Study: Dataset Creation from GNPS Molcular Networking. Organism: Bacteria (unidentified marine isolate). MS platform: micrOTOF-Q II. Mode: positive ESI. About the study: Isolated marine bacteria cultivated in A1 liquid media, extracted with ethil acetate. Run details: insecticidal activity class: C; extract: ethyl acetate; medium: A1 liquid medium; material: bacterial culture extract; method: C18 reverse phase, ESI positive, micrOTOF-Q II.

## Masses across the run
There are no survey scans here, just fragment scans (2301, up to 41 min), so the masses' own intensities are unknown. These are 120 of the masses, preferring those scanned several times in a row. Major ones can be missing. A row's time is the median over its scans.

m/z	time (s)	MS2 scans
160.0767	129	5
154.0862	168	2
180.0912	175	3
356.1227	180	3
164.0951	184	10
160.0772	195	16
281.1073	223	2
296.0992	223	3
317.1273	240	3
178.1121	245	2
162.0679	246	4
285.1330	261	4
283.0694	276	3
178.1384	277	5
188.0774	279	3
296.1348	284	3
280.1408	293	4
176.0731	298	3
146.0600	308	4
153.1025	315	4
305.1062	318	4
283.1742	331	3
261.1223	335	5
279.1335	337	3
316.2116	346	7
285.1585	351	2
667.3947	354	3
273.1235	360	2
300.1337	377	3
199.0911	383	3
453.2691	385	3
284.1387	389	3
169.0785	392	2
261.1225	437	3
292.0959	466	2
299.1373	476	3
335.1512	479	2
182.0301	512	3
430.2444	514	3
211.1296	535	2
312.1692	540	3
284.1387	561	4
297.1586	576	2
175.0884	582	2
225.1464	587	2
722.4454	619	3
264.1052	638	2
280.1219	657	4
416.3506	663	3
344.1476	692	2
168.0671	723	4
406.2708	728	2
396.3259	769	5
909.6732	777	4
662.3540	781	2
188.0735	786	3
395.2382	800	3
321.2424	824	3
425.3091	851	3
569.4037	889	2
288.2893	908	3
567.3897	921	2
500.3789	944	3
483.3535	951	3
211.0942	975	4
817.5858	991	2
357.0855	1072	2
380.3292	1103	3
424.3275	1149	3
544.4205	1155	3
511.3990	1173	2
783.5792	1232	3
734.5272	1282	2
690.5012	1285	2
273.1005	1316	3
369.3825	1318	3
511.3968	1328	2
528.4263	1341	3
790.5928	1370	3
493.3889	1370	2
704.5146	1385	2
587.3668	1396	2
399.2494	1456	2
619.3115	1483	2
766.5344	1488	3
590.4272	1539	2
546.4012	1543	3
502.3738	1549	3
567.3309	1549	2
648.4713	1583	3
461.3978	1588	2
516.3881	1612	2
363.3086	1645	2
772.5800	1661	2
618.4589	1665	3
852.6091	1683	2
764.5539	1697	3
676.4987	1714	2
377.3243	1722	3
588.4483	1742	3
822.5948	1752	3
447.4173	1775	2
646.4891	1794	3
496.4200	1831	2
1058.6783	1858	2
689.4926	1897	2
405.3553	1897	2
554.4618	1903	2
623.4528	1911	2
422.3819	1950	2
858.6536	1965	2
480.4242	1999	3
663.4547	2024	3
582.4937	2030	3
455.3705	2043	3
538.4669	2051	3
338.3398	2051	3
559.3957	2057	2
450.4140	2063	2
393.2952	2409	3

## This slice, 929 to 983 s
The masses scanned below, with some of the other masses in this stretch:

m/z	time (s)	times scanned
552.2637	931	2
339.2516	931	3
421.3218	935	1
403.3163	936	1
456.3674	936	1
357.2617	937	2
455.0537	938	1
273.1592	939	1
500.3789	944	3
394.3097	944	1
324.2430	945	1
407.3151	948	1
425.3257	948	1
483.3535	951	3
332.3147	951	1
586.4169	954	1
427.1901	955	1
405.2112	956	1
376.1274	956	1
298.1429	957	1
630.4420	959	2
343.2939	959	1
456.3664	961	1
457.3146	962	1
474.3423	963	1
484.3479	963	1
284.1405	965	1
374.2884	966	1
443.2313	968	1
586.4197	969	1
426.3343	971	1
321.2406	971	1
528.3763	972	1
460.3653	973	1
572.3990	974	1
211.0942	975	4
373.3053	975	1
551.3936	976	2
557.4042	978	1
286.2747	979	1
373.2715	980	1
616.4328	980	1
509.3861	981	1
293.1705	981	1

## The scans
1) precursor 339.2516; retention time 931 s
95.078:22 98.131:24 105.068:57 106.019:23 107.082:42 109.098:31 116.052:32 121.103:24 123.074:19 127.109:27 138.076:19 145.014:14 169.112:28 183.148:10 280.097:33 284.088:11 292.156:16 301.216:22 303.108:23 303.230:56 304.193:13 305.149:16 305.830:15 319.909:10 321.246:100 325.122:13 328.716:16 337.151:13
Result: Mass differences fit 2 H2O to 303.230. Best ion formula, uncertain: C20H35O4+. Much of the strong signal is not assigned to this ion.

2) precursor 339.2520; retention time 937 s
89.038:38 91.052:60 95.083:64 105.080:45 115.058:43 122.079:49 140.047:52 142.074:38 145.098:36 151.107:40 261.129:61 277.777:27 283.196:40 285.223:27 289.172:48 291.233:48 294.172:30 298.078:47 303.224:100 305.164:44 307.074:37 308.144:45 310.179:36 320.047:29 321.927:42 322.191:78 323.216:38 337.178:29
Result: Best ion formula, uncertain: C20H35O4+. Another ion of the same compound would help confirm this. Much of the strong signal is not assigned to this ion.

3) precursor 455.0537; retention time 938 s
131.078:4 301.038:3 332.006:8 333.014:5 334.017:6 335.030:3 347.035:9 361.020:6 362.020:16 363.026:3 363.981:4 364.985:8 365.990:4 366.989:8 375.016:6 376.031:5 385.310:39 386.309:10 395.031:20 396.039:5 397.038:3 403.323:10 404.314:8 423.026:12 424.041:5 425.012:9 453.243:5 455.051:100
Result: Mass differences fit CH4O to 423.026, C2H4O2 to 395.031. Formula: undetermined. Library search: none.

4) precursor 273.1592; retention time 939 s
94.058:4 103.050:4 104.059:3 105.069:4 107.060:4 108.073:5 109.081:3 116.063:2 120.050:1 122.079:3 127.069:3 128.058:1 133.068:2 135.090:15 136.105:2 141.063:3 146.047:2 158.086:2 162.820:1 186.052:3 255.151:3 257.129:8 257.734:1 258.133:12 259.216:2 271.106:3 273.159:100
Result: Tentative formulas, best first: C16H21N2O2+ 0.78. Top candidate: [M+H]+ of C16H20N2O2. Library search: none.

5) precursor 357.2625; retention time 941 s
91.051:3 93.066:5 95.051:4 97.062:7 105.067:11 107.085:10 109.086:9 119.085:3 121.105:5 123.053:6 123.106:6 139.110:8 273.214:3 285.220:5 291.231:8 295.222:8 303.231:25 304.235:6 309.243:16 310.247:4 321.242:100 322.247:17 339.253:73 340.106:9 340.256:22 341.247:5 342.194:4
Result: C20H37O5+; most likely C20H36O5 as [M+H]+. No structure assigned. (p = 0.83)

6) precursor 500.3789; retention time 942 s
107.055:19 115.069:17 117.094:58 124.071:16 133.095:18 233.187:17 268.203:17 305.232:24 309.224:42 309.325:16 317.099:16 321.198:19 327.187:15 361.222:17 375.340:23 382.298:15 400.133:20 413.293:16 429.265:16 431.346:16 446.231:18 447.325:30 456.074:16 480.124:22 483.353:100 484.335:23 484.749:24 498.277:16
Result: Mass differences fit NH3 to 483.353. Small ions: 133.095 C5H13N2O2+. Formula: undetermined. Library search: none.

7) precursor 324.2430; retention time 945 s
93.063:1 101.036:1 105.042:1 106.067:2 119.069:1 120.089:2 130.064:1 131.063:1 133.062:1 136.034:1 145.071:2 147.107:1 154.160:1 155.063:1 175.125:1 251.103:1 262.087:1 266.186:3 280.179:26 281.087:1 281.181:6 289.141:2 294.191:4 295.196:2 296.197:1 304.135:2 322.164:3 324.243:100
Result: [M+H]+ of C21H29N3, probably 4-[4-(diethylamino)benzenecarboximidoyl]-N,N-diethylaniline, CCN(CC)c1ccc(C(=N)c2ccc(N(CC)CC)cc2)cc1. (p = 0.71).
Chance of each structure for C21H29N3 [M+H]+:
4-[4-(diethylamino)benzenecarboximidoyl]-N,N-diethylaniline, CCN(CC)c1ccc(C(=N)c2ccc(N(CC)CC)cc2)cc1, p=0.71
not listed, p=0.29

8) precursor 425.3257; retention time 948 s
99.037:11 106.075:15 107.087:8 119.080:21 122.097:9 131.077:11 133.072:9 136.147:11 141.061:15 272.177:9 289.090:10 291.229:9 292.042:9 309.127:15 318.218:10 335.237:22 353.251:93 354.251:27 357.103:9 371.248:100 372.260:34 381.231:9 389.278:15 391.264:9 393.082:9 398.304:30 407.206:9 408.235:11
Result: Small ions: 122.097 C8H12N+. Formula: undetermined. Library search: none.

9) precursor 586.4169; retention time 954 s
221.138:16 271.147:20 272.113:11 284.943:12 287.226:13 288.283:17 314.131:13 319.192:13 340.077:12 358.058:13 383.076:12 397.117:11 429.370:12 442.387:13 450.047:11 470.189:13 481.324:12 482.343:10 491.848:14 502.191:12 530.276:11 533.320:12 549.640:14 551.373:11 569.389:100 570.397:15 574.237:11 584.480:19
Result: Mass differences fit NH3 to 569.389, H2O + NH3 to 551.373. Tentative formulas, best first: C28H60NO11+ 0.20; C34H56N3O5+ 0.11. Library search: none.

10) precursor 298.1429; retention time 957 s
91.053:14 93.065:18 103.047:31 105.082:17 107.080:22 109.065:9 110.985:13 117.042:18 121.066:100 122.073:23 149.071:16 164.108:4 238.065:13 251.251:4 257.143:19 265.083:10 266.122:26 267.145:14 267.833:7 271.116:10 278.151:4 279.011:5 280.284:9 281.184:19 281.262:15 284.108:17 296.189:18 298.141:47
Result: Best ion formula, uncertain: C18H20NO3+. A better scan would help confirm this.

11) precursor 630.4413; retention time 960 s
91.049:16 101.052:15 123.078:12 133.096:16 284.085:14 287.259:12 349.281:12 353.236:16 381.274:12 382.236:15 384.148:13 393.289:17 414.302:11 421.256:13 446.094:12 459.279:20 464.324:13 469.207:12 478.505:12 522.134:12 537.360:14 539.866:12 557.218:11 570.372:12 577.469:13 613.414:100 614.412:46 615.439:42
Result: Mass differences fit NH3 to 613.414. Tentative formulas, best first: C36H60N3O6+ 0.13. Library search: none.

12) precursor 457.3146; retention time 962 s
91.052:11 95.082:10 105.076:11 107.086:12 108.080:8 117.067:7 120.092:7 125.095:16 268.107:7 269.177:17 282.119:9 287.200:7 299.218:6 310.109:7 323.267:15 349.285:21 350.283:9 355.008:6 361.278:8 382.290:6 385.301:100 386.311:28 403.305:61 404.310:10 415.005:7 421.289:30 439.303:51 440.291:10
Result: Mass differences fit H2O to 439.303, 2 H2O to 421.289. Small ions: 107.086 C8H11+. Tentative formulas, best first: C24H42N4NaO3+ 0.25. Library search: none.

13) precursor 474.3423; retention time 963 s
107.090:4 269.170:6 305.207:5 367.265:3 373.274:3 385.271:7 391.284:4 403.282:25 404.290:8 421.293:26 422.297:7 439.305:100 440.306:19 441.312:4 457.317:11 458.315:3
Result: Mass differences fit NH3 to 457.317, H2O + NH3 to 439.305. Formula: undetermined. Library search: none.

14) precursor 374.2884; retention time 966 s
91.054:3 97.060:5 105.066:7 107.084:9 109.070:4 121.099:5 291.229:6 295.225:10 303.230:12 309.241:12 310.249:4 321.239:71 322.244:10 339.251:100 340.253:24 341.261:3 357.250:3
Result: Mass differences fit H2O + NH3 to 339.251. Best ion formula, uncertain: C20H40NO5+. (p = 0.57)

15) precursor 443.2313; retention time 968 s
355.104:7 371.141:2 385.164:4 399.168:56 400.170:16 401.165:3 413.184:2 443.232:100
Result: Composition C28H31N2O3+; not identified further. (p = 1.00)

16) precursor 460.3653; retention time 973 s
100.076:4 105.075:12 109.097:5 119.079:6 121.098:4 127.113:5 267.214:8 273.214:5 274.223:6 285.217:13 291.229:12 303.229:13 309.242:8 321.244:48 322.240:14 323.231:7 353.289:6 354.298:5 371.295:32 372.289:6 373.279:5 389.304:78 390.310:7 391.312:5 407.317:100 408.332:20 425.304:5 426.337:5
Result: Small ions: 119.079 C4H11N2O2+. Tentative formulas, best first: C26H46N5O2+ 0.09. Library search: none.

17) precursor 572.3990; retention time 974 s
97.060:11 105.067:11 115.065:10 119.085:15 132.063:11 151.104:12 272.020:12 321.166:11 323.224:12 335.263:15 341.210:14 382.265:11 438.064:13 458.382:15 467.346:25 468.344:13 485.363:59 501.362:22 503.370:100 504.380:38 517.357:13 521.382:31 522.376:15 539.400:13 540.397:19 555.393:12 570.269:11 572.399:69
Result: Tentative formulas, best first: C34H54NO6+ 0.11. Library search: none.

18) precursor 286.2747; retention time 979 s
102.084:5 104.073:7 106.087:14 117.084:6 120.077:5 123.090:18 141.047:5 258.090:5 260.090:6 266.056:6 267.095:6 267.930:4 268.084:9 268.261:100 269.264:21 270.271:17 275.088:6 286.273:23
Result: Mass differences fit H2O to 268.261. Assigned ions: 268.261 C17H34NO+, 106.087 C4H12NO2+. C17H36NO2+; most likely C17H35NO2 as [M+H]+. No structure assigned. (p = 0.74).
Chance of each structure for C17H35NO2 [M+H]+:
3-dehydro-15-methylhexadecasphinganine, CC(C)CCCCCCCCCCCC(=O)C(N)CO, p=0.11
not listed, p=0.89

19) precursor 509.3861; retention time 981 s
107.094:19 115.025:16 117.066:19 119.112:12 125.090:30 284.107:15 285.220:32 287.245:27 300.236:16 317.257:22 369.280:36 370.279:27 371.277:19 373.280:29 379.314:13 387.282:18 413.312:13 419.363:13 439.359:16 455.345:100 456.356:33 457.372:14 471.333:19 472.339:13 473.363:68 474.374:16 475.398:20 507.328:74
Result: Mass differences fit H2S to 475.398, 2 H2O to 473.363. Formula: undetermined. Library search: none.

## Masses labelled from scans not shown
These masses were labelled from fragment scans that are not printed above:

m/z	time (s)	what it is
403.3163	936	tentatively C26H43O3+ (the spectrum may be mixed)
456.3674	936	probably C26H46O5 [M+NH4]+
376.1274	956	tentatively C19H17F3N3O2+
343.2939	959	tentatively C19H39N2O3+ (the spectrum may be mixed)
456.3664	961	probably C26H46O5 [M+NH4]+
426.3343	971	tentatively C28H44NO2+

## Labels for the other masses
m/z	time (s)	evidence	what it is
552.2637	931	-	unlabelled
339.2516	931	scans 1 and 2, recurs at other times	tentatively C20H35O4+ (the spectrum may be mixed) (perhaps background, or a peak's tail)
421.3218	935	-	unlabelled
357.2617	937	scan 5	probably C20H36O5 [M+H]+
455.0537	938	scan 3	unlabelled
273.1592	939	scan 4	unlabelled
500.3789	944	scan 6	unlabelled
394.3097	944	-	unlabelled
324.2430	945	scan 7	likely 4-[4-(diethylamino)benzenecarboximidoyl]-N,N-diethylaniline, C21H29N3 [M+H]+, usually a lab contaminant
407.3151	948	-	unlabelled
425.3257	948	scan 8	unlabelled
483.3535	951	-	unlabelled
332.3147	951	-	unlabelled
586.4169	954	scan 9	unlabelled
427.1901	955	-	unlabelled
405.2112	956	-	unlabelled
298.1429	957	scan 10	tentatively C18H20NO3+
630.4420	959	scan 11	unlabelled
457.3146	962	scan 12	unlabelled
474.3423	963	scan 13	unlabelled
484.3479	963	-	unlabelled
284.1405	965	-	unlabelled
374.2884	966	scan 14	tentatively C20H40NO5+
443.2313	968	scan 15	C28H31N2O3+
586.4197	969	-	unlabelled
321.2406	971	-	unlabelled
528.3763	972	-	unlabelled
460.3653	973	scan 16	unlabelled
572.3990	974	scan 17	unlabelled
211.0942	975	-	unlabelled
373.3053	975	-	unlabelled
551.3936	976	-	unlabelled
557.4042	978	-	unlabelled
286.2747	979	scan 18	probably C17H35NO2 [M+H]+
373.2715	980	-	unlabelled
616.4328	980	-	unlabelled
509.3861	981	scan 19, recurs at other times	unlabelled (perhaps background, or a peak's tail)
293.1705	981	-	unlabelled